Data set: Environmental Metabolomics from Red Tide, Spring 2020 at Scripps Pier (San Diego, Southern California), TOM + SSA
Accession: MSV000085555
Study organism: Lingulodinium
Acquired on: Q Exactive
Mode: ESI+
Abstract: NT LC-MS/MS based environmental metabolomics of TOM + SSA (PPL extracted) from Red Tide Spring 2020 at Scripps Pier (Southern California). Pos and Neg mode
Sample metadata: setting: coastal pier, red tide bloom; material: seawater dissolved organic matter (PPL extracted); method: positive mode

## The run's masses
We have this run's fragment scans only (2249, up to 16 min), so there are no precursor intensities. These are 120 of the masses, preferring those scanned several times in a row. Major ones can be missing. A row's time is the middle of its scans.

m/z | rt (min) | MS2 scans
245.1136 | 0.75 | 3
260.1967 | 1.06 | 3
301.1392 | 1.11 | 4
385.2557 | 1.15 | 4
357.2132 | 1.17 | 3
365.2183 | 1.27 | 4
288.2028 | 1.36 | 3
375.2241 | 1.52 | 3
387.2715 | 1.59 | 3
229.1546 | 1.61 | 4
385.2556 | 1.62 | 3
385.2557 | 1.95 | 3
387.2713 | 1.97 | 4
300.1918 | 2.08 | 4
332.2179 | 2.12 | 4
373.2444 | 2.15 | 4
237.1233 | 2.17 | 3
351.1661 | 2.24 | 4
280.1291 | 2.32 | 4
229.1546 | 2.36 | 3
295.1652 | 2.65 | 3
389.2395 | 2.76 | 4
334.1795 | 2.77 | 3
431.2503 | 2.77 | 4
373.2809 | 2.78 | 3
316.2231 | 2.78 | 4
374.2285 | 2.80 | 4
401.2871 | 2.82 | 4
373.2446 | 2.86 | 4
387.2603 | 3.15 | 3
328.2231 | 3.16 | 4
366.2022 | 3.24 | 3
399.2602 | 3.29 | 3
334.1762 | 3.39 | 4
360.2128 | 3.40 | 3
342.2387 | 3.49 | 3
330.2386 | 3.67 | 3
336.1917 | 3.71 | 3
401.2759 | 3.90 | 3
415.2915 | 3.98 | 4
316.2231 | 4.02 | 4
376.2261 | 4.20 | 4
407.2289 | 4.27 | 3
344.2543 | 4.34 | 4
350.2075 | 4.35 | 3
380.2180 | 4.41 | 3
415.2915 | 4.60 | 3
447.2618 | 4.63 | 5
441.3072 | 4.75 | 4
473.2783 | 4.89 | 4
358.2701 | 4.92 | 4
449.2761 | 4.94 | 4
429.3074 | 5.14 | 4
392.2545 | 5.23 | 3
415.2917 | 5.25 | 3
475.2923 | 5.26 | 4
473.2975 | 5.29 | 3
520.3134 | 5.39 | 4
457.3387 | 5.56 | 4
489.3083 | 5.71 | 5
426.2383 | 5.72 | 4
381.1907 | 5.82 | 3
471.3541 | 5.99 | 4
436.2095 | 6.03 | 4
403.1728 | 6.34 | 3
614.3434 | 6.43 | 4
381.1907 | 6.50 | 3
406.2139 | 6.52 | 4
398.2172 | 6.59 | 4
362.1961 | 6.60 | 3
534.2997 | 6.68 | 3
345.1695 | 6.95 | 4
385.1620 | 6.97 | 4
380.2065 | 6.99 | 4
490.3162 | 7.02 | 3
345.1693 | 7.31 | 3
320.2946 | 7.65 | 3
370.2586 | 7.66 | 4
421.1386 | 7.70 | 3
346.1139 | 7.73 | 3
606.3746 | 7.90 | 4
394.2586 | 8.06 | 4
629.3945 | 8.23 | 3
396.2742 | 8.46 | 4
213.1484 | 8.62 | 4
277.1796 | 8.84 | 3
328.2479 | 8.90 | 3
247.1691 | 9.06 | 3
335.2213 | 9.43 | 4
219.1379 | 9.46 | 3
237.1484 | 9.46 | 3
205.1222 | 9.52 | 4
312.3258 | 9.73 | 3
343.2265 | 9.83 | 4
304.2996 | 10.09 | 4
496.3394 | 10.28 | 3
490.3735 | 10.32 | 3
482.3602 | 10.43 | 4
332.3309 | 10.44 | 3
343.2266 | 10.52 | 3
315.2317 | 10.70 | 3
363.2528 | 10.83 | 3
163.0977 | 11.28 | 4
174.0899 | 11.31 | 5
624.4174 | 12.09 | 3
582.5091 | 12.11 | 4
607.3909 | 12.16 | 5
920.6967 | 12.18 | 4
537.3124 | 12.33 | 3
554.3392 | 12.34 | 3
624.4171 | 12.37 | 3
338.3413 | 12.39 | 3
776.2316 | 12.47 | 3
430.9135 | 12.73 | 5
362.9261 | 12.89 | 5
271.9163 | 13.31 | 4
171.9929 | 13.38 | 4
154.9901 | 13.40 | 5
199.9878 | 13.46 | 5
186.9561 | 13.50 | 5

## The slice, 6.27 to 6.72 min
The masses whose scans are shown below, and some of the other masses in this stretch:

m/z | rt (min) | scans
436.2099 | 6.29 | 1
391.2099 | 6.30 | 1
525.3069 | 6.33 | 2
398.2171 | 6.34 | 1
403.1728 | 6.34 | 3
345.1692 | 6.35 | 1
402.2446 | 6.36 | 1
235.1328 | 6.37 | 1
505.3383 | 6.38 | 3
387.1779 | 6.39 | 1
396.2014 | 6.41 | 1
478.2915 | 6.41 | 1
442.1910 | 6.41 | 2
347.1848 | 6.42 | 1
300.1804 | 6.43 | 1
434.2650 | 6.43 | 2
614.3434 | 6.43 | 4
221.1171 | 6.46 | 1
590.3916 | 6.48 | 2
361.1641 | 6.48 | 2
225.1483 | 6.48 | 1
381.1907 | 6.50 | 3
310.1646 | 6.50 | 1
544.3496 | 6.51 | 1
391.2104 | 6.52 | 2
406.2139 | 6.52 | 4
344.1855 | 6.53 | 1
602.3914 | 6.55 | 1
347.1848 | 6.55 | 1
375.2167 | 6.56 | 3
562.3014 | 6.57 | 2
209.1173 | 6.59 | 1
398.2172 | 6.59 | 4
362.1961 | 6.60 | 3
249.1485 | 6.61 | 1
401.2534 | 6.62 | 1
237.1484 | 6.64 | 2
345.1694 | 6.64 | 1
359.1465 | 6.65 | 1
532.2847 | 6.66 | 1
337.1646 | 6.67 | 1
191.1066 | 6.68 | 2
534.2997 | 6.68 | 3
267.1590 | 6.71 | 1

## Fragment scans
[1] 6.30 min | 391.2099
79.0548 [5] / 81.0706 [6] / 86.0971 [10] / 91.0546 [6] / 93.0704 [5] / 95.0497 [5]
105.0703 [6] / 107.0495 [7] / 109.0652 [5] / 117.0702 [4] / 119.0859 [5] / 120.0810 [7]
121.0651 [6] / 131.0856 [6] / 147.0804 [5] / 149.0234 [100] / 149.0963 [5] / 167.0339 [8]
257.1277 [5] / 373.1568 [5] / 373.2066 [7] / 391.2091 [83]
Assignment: By mass alone: 167.0339 C8H7O4+, 131.0856 C10H11+, 121.0651 C8H9O+, 109.0652 C7H9O+, 107.0495 C7H7O+, 105.0703 C8H9+, 93.0704 C7H9+, 91.0546 C7H7+, 79.0548 C6H7+. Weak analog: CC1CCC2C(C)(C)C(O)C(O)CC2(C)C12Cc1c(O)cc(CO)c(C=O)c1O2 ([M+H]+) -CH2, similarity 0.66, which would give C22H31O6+.

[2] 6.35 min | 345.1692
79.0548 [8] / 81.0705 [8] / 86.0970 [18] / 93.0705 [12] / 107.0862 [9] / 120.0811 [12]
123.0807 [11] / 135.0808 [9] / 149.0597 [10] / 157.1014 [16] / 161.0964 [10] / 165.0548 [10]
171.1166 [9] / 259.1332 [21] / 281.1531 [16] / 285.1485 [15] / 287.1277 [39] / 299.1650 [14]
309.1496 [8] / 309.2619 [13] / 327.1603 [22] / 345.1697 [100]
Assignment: Losses from the precursor: H2O to 327.1603, CH2O2 to 299.1650, C2H4O2 to 285.1485, CH2O2 + H2O to 281.1531. By mass alone: 171.1166 C13H15+, 157.1014 C12H13+, 135.0808 C9H11O+, 123.0807 C8H11O+, 86.0970 C5H12N+, 79.0548 C6H7+.

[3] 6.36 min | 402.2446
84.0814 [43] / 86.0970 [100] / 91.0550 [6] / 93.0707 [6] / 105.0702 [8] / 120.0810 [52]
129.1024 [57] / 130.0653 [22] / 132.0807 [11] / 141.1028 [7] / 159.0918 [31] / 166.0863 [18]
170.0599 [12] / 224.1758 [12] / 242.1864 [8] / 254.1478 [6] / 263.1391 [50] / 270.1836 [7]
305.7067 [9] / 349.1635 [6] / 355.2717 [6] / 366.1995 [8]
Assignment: By mass alone: 159.0918 C10H11N2+, 141.1028 C7H13N2O+, 132.0807 C9H10N+, 130.0653 C9H8N+, 105.0702 C8H9+, 86.0970 C5H12N+, 84.0814 C5H10N+.

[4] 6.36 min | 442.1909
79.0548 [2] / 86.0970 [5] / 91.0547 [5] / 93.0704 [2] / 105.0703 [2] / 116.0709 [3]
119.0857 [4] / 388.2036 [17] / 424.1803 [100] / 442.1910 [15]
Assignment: Losses from the precursor: H2O to 424.1803. By mass alone: 91.0547 C7H7+. Ranked ion formulas (unconfirmed): C23H34Cl2NO3+, score 0.23.

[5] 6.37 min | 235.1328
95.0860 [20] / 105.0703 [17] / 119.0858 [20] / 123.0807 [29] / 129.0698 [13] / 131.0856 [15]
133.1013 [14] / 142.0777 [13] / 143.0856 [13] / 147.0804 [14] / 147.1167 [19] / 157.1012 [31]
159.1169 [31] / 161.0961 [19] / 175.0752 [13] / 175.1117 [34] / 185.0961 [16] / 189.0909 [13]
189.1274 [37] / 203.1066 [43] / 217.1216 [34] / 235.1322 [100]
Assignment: Losses from the precursor: H2O to 217.1216, CH4O to 203.1066, CH2O2 to 189.1274, C2H4O2 to 175.1117. By mass alone: 161.0961 C11H13O+, 159.1169 C12H15+, 157.1012 C12H13+, 147.1167 C11H15+, 147.0804 C10H11O+, 143.0856 C11H11+, 133.1013 C10H13+, 131.0856 C10H11+, 129.0698 C10H9+, 123.0807 C8H11O+, 119.0858 C9H11+, 105.0703 C8H9+, 95.0860 C7H11+.

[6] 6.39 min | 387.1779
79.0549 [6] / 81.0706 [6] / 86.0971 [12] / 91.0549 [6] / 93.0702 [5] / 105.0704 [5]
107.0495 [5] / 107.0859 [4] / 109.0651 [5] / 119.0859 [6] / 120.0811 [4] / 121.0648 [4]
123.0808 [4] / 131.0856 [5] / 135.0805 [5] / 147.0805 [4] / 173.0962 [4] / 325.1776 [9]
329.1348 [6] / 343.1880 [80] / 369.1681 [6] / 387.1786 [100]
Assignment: Losses from the precursor: CO2 to 343.1880. By mass alone: 135.0805 C9H11O+, 131.0856 C10H11+, 123.0808 C8H11O+, 119.0859 C9H11+, 109.0651 C7H9O+, 107.0859 C8H11+, 107.0495 C7H7O+, 105.0704 C8H9+, 93.0702 C7H9+, 86.0971 C5H12N+.

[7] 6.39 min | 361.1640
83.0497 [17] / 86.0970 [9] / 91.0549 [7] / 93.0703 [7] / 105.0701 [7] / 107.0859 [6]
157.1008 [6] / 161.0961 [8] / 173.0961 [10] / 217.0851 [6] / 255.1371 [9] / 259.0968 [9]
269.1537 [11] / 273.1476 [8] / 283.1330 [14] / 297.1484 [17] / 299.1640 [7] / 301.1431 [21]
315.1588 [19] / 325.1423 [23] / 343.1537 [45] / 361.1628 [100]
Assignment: Losses from the precursor: H2O to 343.1537, CH2O2 to 315.1588, C2H4O2 to 301.1431, CH2O2 + H2O to 297.1484. By mass alone: 161.0961 C11H13O+, 107.0859 C8H11+, 105.0701 C8H9+, 93.0703 C7H9+, 86.0970 C5H12N+, 83.0497 C5H7O+.

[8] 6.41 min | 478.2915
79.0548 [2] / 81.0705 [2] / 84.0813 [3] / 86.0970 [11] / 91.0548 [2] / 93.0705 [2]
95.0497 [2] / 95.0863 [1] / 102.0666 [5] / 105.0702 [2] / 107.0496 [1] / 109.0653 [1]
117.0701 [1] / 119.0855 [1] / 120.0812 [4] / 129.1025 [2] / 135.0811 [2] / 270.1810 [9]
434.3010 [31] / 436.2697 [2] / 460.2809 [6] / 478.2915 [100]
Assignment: Losses from the precursor: H2O to 460.2809. By mass alone: 135.0811 C9H11O+, 105.0702 C8H9+, 102.0666 C3H8N3O+, 95.0497 C6H7O+, 93.0705 C7H9+, 91.0548 C7H7+, 86.0970 C5H12N+, 84.0813 C5H10N+, 81.0705 C6H9+, 79.0548 C6H7+. Ranked ion formulas (unconfirmed): C25H40N3O6+, score 0.38.

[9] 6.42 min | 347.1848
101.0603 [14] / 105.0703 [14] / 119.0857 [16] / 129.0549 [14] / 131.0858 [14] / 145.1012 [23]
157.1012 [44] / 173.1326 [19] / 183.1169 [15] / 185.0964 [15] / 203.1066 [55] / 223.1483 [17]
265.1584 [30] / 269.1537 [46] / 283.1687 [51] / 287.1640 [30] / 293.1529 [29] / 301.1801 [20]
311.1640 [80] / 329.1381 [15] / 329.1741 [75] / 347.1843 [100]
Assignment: Losses from the precursor: H2O to 329.1741, 2 H2O to 311.1640, C2H4O2 to 287.1640, CH2O2 + H2O to 283.1687. By mass alone: 173.1326 C13H17+, 157.1012 C12H13+, 145.1012 C11H13+, 131.0858 C10H11+, 129.0549 C6H9O3+, 119.0857 C9H11+, 105.0703 C8H9+, 101.0603 C5H9O2+.

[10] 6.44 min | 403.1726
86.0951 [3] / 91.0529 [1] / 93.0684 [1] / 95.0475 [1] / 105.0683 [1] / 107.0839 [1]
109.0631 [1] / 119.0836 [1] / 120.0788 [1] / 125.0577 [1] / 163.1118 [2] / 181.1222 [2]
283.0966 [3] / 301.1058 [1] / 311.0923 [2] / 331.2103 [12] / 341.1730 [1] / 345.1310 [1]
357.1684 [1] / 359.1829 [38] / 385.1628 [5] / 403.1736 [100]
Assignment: C20H28NaO7+; most likely C20H28O7 as [M+Na]+. No structure assigned.
Peak formulas, by exact mass: 163.1118 C11H15O+; 181.1222 C11H17O2+; 283.0966 C17H15O4+; 359.1829 C19H28NaO5+ (loss of CO2); 385.1628 C20H26NaO6+ (loss of H2O); 403.1736 C20H28NaO7+ precursor

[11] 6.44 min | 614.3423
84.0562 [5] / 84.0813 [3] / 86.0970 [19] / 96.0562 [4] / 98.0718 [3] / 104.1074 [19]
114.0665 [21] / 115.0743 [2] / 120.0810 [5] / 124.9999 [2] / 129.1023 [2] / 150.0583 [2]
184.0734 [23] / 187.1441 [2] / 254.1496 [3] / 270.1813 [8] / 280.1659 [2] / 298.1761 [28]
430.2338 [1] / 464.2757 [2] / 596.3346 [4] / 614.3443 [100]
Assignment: By mass alone: 114.0665 C4H8N3O+, 104.1074 C5H14NO+, 98.0718 C4H8N3+, 96.0562 C4H6N3+, 86.0970 C5H12N+, 84.0813 C5H10N+, 84.0562 C3H6N3+. Ranked ion formulas (unconfirmed): C33H48N3O8+, score 0.21.

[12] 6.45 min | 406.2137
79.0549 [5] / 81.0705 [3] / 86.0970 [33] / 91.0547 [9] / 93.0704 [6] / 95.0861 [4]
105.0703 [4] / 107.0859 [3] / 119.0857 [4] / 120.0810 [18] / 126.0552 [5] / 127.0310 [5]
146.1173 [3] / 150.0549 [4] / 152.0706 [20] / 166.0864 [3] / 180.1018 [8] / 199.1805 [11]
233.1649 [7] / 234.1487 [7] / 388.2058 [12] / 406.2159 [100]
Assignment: By mass alone: 152.0706 C8H10NO2+, 150.0549 C8H8NO2+, 126.0552 C6H8NO2+, 119.0857 C9H11+, 107.0859 C8H11+, 105.0703 C8H9+, 95.0861 C7H11+, 93.0704 C7H9+, 91.0547 C7H7+, 86.0970 C5H12N+. Ranked ion formulas (unconfirmed): C21H29FN3O4+, score 0.15.

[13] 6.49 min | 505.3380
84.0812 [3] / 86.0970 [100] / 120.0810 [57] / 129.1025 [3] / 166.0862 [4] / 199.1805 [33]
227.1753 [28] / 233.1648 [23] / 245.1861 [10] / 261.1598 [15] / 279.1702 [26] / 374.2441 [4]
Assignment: [M+H]+ of C27H44N4O5; a weak lead is CC(C)CC(N)C(=O)NC(CC(C)C)C(=O)NC(CC(C)C)C(=O)NC(Cc1ccccc1)C(=O)O or something close to it. Class: Polypeptides.
Peak formulas, by exact mass: 86.0970 C5H12N+; 199.1805 C11H23N2O+; 227.1753 C12H23N2O2+; 233.1648 C14H21N2O+; 245.1861 C12H25N2O3+; 261.1598 C15H21N2O2+; 279.1702 C15H23N2O3+
Structure candidates for C27H44N4O5 [M+H]+, most likely first: CC(C)CC(N)C(=O)NC(CC(C)C)C(=O)NC(CC(C)C)C(=O)NC(Cc1ccccc1)C(=O)O (0.16); CCC(C)C(N)C(=O)NC(C(=O)NC(C(=O)NC(Cc1ccccc1)C(=O)O)C(C)CC)C(C)CC (0.06); other (0.78)

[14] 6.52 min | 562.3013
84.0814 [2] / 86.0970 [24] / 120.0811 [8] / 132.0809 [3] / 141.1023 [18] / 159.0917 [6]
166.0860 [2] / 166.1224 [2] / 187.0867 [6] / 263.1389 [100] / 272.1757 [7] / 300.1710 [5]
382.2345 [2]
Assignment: [M+H]+ of C31H39N5O5; a weak lead is CC(C)CC(N)C(=O)NC(Cc1c[nH]c2ccccc12)C(=O)N1CCCC1C(=O)NC(Cc1ccccc1)C(=O)O or something close to it.
Peak formulas, by exact mass: 86.0970 C5H12N+; 141.1023 C7H13N2O+; 159.0917 C10H11N2+; 187.0867 C11H11N2O+; 263.1389 C14H19N2O3+; 272.1757 C16H22N3O+; 300.1710 C17H22N3O2+
Structure candidates for C31H39N5O5 [M+H]+, most likely first: CC(C)CC(N)C(=O)NC(Cc1c[nH]c2ccccc12)C(=O)N1CCCC1C(=O)NC(Cc1ccccc1)C(=O)O (0.28); CCC(C)C(N)C(=O)NC(Cc1c[nH]c2ccccc12)C(=O)N1CCCC1C(=O)NC(Cc1ccccc1)C(=O)O (in silico) (0.04); other (0.68)

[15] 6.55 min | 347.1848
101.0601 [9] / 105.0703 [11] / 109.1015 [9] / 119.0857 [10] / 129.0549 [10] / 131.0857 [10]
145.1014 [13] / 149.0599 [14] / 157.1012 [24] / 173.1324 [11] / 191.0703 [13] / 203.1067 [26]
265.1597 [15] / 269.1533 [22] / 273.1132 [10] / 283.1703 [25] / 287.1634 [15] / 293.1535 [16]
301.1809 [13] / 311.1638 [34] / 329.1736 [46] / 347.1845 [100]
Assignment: Losses from the precursor: 2 H2O to 311.1638, 3 H2O to 293.1535, C2H4O2 to 287.1634, CH2O2 + H2O to 283.1703. By mass alone: 173.1324 C13H17+, 157.1012 C12H13+, 145.1014 C11H13+, 131.0857 C10H11+, 129.0549 C6H9O3+, 119.0857 C9H11+, 109.1015 C8H13+, 105.0703 C8H9+, 101.0601 C5H9O2+.

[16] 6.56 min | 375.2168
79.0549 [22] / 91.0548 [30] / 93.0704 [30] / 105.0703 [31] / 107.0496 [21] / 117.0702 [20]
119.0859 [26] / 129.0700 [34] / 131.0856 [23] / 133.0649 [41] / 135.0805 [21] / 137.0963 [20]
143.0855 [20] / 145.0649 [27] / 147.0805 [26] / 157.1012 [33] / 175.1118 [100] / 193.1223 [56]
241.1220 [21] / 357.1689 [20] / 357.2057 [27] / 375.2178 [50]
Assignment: By mass alone: 157.1012 C12H13+, 147.0805 C10H11O+, 143.0855 C11H11+, 137.0963 C9H13O+, 135.0805 C9H11O+, 131.0856 C10H11+, 129.0700 C10H9+, 119.0859 C9H11+, 117.0702 C9H9+, 107.0496 C7H7O+, 105.0703 C8H9+, 93.0704 C7H9+, 91.0548 C7H7+.

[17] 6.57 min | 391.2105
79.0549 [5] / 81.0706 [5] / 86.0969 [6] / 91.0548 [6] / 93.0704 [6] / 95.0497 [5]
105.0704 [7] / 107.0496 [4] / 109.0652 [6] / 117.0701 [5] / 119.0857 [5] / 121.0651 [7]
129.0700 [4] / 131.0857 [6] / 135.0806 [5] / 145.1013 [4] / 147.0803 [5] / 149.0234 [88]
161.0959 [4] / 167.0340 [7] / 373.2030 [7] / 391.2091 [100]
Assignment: Ranked ion formulas (unconfirmed): C22H31O6+, score 0.81; C17H32ClN4O4+, score 0.11. If C22H31O6+: fragment formulas: 167.0340 C8H7O4+, 161.0959 C11H13O+, 149.0234 C8H5O3+, 147.0803 C10H11O+, 145.1013 C11H13+, 135.0806 C9H11O+, 131.0857 C10H11+, 129.0700 C10H9+, 121.0651 C8H9O+, 119.0857 C9H11+, 117.0701 C9H9+, 109.0652 C7H9O+, 107.0496 C7H7O+, 105.0704 C8H9+, 95.0497 C6H7O+, 93.0704 C7H9+, 91.0548 C7H7+, 81.0706 C6H9+, 79.0549 C6H7+. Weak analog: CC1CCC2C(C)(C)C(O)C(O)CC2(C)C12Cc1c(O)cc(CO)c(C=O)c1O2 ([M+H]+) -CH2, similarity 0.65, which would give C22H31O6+.

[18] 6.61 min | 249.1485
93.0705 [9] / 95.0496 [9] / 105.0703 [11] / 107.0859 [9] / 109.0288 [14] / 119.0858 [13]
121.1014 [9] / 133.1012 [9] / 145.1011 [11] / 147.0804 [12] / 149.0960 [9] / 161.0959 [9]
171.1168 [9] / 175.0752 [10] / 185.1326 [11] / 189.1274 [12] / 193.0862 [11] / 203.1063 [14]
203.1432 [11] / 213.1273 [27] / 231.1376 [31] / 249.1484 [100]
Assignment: C15H21O3+; most likely C15H20O3 as [M+H]+. No structure assigned.
Peak formulas, by exact mass: 93.0705 C7H9+; 95.0496 C6H7O+; 105.0703 C8H9+; 107.0859 C8H11+; 109.0288 C6H5O2+; 119.0858 C9H11+; 121.1014 C9H13+; 133.1012 C10H13+; 145.1011 C11H13+; 147.0804 C10H11O+; 149.0960 C10H13O+; 161.0959 C11H13O+ (loss of C4H8O2); 171.1168 C13H15+ (loss of C2H6O3); 175.0752 C11H11O2+ (loss of C4H10O); 185.1326 C14H17+ (loss of CH2O2 + H2O); 189.1274 C13H17O+ (loss of C2H4O2); 193.0862 C11H13O3+ (loss of C4H8); 203.1063 C13H15O2+ (loss of C2H6O); 203.1432 C14H19O+ (loss of CH2O2); 213.1273 C15H17O+ (loss of 2 H2O); 231.1376 C15H19O2+ (loss of H2O); 249.1484 C15H21O3+ precursor

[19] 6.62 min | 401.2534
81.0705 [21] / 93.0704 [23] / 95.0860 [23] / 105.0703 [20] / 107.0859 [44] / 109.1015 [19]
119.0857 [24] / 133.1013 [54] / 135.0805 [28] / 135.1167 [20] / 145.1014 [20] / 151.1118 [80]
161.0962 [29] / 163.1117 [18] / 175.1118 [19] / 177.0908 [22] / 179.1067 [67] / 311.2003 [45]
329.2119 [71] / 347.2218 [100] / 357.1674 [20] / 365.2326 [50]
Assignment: Losses from the precursor: 2 H2O to 365.2326, 3 H2O to 347.2218. By mass alone: 163.1117 C11H15O+, 151.1118 C10H15O+, 145.1014 C11H13+, 135.1167 C10H15+, 135.0805 C9H11O+, 133.1013 C10H13+, 119.0857 C9H11+, 109.1015 C8H13+, 107.0859 C8H11+, 105.0703 C8H9+, 95.0860 C7H11+, 93.0704 C7H9+.

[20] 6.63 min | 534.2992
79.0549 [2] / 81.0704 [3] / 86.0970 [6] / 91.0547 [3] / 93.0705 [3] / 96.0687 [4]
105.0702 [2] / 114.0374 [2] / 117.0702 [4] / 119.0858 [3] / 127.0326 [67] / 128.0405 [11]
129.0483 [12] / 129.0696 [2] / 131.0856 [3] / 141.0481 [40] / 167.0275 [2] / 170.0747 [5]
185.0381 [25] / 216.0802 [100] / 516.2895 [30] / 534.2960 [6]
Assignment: Losses from the precursor: H2O to 516.2895. Ranked ion formulas (unconfirmed): C28H44N3O5S+, score 0.82. The first would be C28H43N3O5S as [M+H]+. If C28H44N3O5S+: assigned product ions: 516.2895 C28H42N3O4S+, 170.0747 C7H12N3S+, 141.0481 C6H9N2S+, 129.0483 C5H9N2S+, 127.0326 C5H7N2S+, 86.0970 C5H12N+.

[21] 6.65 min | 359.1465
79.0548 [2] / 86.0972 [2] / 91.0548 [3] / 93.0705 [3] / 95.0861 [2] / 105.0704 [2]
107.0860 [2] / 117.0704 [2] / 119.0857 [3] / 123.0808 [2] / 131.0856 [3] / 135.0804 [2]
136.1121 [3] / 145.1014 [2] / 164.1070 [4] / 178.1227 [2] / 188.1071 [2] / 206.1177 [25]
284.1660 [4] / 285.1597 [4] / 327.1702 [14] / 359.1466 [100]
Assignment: Ion formula C18H24NaO6+; adduct and structure open. Another ion of the same compound would help confirm this.

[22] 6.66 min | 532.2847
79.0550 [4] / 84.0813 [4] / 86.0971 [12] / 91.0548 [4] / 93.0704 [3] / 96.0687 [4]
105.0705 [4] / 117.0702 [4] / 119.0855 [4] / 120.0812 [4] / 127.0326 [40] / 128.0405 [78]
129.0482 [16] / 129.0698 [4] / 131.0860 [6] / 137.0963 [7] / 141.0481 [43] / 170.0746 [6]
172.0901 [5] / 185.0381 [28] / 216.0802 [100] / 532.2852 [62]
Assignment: By mass alone: 137.0963 C9H13O+, 131.0860 C10H11+, 86.0971 C5H12N+.

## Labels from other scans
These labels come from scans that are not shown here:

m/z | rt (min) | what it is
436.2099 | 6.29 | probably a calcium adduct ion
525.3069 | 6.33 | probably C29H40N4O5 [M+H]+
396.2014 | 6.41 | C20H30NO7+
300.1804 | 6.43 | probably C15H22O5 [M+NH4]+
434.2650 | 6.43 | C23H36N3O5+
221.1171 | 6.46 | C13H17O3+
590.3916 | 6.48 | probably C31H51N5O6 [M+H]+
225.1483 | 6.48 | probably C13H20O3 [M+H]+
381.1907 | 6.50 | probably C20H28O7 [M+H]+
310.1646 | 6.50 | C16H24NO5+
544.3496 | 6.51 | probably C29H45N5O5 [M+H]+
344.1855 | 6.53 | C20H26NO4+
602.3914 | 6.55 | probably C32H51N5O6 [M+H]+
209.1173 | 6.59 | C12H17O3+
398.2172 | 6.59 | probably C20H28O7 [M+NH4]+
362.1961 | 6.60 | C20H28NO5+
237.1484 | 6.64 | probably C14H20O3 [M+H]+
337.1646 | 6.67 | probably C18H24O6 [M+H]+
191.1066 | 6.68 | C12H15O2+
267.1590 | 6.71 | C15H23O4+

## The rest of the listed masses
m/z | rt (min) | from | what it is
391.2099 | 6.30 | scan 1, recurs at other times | no label (perhaps background, or a peak's tail)
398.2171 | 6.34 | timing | probably [M+NH4]+ of the molecule that gives 403.1728 (C20H28O7)
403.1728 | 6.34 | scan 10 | probably C20H28O7 [M+Na]+
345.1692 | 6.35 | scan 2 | no label
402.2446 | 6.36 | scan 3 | no label
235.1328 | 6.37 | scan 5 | no label
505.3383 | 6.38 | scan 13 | tentatively CC(C)CC(N)C(=O)NC(CC(C)C)C(=O)NC(CC(C)C)C(=O)NC(Cc1ccccc1)C(=O)O or an isomer, C27H44N4O5 [M+H]+
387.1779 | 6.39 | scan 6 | no label
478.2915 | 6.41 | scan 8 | no label
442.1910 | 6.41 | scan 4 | no label
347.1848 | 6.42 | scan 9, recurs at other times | no label (perhaps background, or a peak's tail)
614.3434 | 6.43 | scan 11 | no label
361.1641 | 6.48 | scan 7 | no label
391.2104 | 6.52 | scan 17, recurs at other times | no label (perhaps background, or a peak's tail)
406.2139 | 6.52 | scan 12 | no label
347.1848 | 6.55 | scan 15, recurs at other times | no label (perhaps background, or a peak's tail)
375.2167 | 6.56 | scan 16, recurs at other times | no label (perhaps background, or a peak's tail)
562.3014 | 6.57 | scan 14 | tentatively CC(C)CC(N)C(=O)NC(Cc1c[nH]c2ccccc12)C(=O)N1CCCC1C(=O)NC(Cc1ccccc1)C(=O)O or an isomer, C31H39N5O5 [M+H]+
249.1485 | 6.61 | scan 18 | probably C15H20O3 [M+H]+
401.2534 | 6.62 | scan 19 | no label
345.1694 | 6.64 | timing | probably [M+H-2H2O]+ of the molecule that gives 398.2172 (C20H28O7)
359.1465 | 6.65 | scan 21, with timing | probably [M+Na]+ of the molecule that gives 337.1646 (C18H24O6)
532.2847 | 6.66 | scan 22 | no label
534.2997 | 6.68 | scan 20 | no label

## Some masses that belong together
- At 6.34 min, 2 masses probably come from one molecule, C20H28O7: 403.1728 [M+Na]+ and 398.2171 [M+NH4]+.
- At 6.59 min, 2 masses probably come from one molecule, C20H28O7: 398.2172 [M+NH4]+ and 345.1694 [M+H-2H2O]+.
- At 6.67 min, 2 masses probably come from one molecule, C18H24O6: 337.1646 [M+H]+ and 359.1465 [M+Na]+.